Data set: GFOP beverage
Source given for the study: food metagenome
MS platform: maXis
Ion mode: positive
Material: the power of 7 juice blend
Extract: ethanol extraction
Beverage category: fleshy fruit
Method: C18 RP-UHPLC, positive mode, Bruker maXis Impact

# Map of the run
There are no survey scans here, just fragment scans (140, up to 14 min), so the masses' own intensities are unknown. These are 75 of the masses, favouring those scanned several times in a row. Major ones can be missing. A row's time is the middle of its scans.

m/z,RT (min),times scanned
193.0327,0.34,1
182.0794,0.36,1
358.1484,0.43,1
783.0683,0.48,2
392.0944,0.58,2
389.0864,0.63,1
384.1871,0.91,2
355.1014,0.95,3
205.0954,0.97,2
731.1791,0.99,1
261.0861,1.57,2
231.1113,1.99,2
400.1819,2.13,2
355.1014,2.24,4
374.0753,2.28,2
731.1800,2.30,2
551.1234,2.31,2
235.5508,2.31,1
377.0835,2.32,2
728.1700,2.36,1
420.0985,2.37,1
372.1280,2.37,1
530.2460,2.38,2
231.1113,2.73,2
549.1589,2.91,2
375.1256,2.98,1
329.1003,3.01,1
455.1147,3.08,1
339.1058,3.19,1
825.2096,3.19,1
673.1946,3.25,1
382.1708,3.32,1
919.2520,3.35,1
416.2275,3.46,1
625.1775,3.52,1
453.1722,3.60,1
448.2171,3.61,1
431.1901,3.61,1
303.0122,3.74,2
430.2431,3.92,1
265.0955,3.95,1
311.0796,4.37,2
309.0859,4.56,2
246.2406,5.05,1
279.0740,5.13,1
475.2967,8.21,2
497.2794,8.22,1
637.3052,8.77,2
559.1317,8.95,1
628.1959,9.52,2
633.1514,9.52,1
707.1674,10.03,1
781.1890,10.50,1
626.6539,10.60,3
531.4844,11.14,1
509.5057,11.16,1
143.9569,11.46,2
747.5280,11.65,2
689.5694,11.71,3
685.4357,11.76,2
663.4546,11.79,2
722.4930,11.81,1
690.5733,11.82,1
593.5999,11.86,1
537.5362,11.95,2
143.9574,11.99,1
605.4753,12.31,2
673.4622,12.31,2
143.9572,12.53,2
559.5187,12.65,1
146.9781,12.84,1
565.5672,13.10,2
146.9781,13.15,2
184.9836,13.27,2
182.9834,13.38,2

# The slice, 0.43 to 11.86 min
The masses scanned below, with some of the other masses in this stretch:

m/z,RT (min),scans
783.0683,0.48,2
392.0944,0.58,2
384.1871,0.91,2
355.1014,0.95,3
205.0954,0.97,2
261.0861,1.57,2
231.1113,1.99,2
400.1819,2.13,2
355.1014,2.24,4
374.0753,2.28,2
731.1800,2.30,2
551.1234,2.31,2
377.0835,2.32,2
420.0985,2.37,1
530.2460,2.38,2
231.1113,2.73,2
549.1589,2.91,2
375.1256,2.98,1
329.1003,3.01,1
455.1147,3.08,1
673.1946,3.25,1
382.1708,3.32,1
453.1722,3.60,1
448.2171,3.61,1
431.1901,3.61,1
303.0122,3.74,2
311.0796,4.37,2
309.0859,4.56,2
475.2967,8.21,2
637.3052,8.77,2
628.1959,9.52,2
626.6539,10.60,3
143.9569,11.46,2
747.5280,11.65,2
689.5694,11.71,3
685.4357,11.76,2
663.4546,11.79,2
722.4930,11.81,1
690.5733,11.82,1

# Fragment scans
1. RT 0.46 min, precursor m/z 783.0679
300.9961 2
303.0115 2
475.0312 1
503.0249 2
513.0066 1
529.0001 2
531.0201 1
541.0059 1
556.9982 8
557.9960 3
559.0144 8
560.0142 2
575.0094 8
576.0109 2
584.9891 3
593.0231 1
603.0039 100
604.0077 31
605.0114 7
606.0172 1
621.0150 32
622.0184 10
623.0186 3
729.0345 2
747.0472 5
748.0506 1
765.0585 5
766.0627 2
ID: [M+H]+ of C34H22O22; probably Punicalin, O=C1OCC2OC(O)C(O)C(O)C2OC(=O)c2cc(O)c(O)c(O)c2-c2c(O)c(O)c3oc(=O)c4c(c(O)c(O)c5oc(=O)c2c3c54)-c2c1cc(O)c(O)c2O or a near isomer. Likely class: Tannins.
Candidates for C34H22O22 [M+H]+, with the chance of each: Punicalin, O=C1OCC2OC(O)C(O)C(O)C2OC(=O)c2cc(O)c(O)c(O)c2-c2c(O)c(O)c3oc(=O)c4c(c(O)c(O)c5oc(=O)c2c3c54)-c2c1cc(O)c(O)c2O (0.21); O=CC(O)C(O)C1OC(=O)c2cc(O)c(O)c(O)c2-c2c(O)c(O)c3oc(=O)c4c(c(O)c(O)c5oc(=O)c2c3c54)-c2c(cc(O)c(O)c2O)C(=O)OCC1O (0.06); O=C1OCC2OC(O)C(OC(=O)c3cc(O)c(O)c(O)c3-c3c(O)c(O)c4oc(=O)c5c(c(O)c(O)c6oc(=O)c3c4c65)-c3c1cc(O)c(O)c3O)C(O)C2O (0.05); something else (0.68)
Peak formulas, by exact mass: 747.0472 C34H19O20+ (loss of 2 H2O); 765.0585 C34H21O21+ (loss of H2O)

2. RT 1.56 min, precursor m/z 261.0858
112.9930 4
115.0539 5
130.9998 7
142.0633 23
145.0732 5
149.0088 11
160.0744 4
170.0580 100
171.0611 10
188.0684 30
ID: [M+H]+ of C13H12N2O4; best candidate, uncertain: O=C(O)C1Cc2c([nH]c3ccccc23)C(C(=O)O)N1.
Candidates for C13H12N2O4 [M+H]+, with the chance of each: O=C(O)C1Cc2c([nH]c3ccccc23)C(C(=O)O)N1 (0.58); something else (0.42)
Peak formulas, by exact mass: 115.0539 C9H7+ (loss of C4H6N2O4); 142.0633 C10H8N+ (loss of C3H5NO4); 145.0732 C9H9N2+ (loss of C4H4O4); 170.0580 C11H8NO+ (loss of C2H5NO3); 188.0684 C11H10NO2+ (loss of C2H3NO2)

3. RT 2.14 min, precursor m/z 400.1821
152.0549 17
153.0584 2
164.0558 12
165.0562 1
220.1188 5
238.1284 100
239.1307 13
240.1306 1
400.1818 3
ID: Ion formula probably C16H26N5O7+.
Peak formulas, by exact mass: 238.1284 C10H16N5O2+ (loss of C6H10O5); 400.1818 precursor

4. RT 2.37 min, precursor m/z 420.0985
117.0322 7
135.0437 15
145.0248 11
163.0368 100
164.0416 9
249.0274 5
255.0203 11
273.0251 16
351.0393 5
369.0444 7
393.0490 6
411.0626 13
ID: Not annotated.

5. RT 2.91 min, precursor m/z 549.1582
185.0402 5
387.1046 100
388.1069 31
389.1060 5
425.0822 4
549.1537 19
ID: Ion formula probably C24H30NaO13+.
Peak formulas, by exact mass: 185.0402 C6H10NaO5+; 549.1537 precursor

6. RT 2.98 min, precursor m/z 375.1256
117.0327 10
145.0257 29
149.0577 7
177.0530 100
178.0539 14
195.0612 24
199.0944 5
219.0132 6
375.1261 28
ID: Ion C14H24NaO10+, likely [M+Na]+ of C14H24O10; structure open.
Peak formulas, by exact mass: 117.0327 C8H5O+; 177.0530 C10H9O3+; 195.0612 C8H12NaO4+ (loss of C6H12O6); 219.0132 C7H7O8+; 375.1261 precursor

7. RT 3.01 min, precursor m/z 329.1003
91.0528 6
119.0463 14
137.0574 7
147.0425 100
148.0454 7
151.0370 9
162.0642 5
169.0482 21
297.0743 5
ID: Ion formula probably C18H17O6+.
Peak formulas, by exact mass: 91.0528 C7H7+; 119.0463 C8H7O+; 137.0574 C8H9O2+ (loss of C10H8O4); 147.0425 C9H7O2+ (loss of C9H10O4); 151.0370 C8H7O3+ (loss of C10H10O3); 169.0482 C8H9O4+ (loss of C10H8O2); 297.0743 C17H13O5+ (loss of CH4O)

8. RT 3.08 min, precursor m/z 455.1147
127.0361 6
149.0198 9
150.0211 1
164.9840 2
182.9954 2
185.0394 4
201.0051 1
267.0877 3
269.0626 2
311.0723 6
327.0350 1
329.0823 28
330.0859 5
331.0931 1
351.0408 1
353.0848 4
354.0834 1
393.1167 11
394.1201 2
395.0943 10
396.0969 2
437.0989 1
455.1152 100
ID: [M+Na]+, C18H24O12, Cc1occc(=O)c1OC1OC(COC(=O)CC(C)(O)CC(=O)O)C(O)C(O)C1O, Licoagroside B [level 2] A positional isomer or stereoisomer could give the same spectrum. Compound class: Lipids and lipid-like molecules / Saccharolipids.
Peak formulas, by exact mass: 149.0198 C6H6NaO3+; 185.0394 C6H10NaO5+; 393.1167 C17H22NaO9+ (loss of CH2O3); 455.1152 precursor

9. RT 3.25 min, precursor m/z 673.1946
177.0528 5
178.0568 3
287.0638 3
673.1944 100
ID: Composition C29H37O18+; not identified further. A better scan would help confirm this.

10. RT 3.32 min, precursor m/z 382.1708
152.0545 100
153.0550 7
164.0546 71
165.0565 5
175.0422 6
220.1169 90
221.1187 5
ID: Ion C16H24N5O6+, likely [M+H]+ of C16H23N5O6; structure open.
Peak formulas, by exact mass: 220.1169 C10H14N5O+ (loss of C6H10O5)

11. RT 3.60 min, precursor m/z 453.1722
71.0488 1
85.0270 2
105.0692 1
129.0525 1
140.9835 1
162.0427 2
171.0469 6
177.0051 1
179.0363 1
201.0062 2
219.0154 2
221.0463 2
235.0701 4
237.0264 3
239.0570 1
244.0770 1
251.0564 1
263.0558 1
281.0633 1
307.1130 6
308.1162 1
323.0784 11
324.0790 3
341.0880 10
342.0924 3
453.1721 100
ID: Composition C20H30NaO10+; not identified further. Another ion of the same compound would help confirm this.

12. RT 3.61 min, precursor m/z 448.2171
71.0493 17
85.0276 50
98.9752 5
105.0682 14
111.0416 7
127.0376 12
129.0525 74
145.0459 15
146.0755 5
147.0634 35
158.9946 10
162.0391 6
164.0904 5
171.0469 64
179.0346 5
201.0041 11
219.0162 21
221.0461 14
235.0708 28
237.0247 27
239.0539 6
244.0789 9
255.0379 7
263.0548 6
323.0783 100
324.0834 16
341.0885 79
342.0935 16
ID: Composition C20H34NO10+; not identified further.
Peak formulas, by exact mass: 71.0493 C4H7O+; 85.0276 C4H5O2+; 105.0682 C8H9+; 111.0416 C6H7O2+; 127.0376 C6H7O3+; 129.0525 C6H9O3+; 147.0634 C6H11O4+; 162.0391 C5H8NO5+; 164.0904 C6H14NO4+; 171.0469 C4H11O7+; 235.0708 C16H11O2+; 239.0539 C11H11O6+; 244.0789 C10H14NO6+

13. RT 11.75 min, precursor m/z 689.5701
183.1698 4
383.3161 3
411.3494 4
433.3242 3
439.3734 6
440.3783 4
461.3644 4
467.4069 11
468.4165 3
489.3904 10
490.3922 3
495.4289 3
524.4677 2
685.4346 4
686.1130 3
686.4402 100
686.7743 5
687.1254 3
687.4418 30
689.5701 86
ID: Composition C41H78NaO6+; not identified further. Much of the strong signal is not assigned to this ion.

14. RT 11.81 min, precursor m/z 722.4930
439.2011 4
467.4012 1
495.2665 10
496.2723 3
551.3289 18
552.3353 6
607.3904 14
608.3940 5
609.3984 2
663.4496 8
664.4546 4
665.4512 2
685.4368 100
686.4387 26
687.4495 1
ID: Formula candidates: C37H73NO10P+, score 0.13.

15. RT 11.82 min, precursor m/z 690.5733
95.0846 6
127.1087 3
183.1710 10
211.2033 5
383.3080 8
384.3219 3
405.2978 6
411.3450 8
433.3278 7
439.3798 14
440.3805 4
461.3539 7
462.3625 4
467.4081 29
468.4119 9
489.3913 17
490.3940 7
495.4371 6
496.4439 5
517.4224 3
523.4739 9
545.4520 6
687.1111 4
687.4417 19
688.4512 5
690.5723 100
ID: Ion formula probably C41H78NaO6+.

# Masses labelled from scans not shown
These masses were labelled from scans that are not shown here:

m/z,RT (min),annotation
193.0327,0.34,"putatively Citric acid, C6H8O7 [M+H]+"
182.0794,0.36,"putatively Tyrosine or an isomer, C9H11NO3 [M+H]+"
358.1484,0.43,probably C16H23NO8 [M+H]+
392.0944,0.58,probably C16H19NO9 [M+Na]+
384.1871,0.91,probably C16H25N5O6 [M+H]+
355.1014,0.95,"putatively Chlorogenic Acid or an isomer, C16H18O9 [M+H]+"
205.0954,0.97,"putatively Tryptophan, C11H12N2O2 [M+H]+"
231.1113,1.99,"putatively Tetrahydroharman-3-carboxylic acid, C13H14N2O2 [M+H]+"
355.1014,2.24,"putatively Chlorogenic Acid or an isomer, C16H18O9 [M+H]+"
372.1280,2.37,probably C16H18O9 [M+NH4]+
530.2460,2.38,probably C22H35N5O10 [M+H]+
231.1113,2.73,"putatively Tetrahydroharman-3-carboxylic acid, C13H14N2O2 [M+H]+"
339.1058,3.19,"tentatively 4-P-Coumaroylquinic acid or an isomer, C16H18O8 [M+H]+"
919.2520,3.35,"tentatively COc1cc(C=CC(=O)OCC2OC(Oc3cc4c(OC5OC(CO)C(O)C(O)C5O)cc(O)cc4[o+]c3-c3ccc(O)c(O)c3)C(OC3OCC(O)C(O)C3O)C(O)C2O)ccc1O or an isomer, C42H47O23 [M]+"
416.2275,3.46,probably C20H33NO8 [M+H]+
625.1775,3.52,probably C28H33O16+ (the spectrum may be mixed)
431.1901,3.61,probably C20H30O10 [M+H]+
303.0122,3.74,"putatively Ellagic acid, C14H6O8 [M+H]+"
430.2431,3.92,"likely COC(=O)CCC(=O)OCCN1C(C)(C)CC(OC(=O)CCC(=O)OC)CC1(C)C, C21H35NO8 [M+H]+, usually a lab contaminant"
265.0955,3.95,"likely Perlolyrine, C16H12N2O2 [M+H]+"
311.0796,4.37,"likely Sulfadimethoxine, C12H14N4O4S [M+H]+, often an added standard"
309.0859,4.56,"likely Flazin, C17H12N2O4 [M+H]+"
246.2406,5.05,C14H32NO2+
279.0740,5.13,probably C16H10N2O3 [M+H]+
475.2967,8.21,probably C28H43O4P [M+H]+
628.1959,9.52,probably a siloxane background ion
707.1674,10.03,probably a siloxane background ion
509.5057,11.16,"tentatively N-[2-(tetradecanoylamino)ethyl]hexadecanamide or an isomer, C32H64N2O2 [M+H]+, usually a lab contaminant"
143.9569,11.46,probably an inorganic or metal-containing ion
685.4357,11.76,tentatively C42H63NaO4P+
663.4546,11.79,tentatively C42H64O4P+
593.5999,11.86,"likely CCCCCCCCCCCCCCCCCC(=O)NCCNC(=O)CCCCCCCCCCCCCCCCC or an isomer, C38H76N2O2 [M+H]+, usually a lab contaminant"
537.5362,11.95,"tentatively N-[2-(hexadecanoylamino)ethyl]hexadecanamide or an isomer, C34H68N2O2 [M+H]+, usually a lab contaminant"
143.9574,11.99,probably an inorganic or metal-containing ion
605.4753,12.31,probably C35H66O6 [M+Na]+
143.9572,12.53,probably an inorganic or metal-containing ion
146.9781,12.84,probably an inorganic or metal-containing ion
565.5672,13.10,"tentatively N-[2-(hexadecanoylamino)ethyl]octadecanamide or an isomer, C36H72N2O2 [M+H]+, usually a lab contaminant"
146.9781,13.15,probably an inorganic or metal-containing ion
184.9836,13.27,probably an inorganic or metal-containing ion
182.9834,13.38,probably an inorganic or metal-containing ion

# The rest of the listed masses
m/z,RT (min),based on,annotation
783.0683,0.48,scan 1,"likely Punicalin or an isomer, C34H22O22 [M+H]+"
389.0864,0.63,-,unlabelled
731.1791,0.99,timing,probably [2M+Na]+ of the molecule that gives 355.1014 (putatively Chlorogenic Acid or an isomer)
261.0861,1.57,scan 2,"tentatively O=C(O)C1Cc2c([nH]c3ccccc23)C(C(=O)O)N1, C13H12N2O4 [M+H]+"
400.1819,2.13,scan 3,tentatively C16H26N5O7+
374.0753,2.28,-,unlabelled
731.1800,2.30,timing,probably [2M+Na]+ of the molecule that gives 355.1014 (putatively Chlorogenic Acid or an isomer)
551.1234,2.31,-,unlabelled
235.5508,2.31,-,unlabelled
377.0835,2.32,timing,probably [M+Na]+ of the molecule that gives 355.1014 (putatively Chlorogenic Acid or an isomer)
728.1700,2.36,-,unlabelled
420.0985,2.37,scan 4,unlabelled
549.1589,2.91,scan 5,tentatively C24H30NaO13+
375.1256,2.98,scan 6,probably C14H24O10 [M+Na]+
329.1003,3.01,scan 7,tentatively C18H17O6+
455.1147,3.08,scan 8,"putatively Licoagroside B or an isomer, C18H24O12 [M+Na]+"
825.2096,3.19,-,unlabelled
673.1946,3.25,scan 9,probably C29H37O18+
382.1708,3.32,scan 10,probably C16H23N5O6 [M+H]+
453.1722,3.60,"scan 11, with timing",probably [M+Na]+ of the molecule that gives 431.1901 (C20H30O10)
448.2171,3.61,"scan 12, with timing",probably [M+NH4]+ of the molecule that gives 431.1901 (C20H30O10)
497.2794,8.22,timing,probably [M+Na]+ of the molecule that gives 475.2967 (C28H43O4P)
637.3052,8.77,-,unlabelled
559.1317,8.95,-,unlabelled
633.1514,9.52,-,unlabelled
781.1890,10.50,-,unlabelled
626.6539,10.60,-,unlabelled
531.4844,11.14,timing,"probably [M+Na]+ of the molecule that gives 509.5057 (C32H64N2O2), usually a lab contaminant"
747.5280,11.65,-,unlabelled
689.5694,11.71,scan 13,probably C41H78NaO6+ (the spectrum may be mixed)
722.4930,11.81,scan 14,unlabelled
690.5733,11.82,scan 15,perhaps an isotope peak of C41H78NaO6+
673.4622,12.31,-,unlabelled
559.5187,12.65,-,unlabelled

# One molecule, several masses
- At 0.95 min, 2 masses probably come from one molecule, putatively Chlorogenic Acid or an isomer (C16H18O9): 355.1014 [M+H]+ and 731.1791 [2M+Na]+.
- At 2.24 min, 3 masses probably come from one molecule, putatively Chlorogenic Acid or an isomer (C16H18O9): 355.1014 [M+H]+, 377.0835 [M+Na]+ and 731.1800 [2M+Na]+.
- At 3.61 min, 3 masses probably come from one molecule, C20H30O10: 431.1901 [M+H]+, 453.1722 [M+Na]+ and 448.2171 [M+NH4]+.
- At 8.21 min, 2 masses probably come from one molecule, C28H43O4P: 475.2967 [M+H]+ and 497.2794 [M+Na]+.
- At 11.16 min, 2 masses probably come from one molecule, tentatively N-[2-(tetradecanoylamino)ethyl]hexadecanamide or an isomer (C32H64N2O2), usually a lab contaminant: 509.5057 [M+H]+ and 531.4844 [M+Na]+.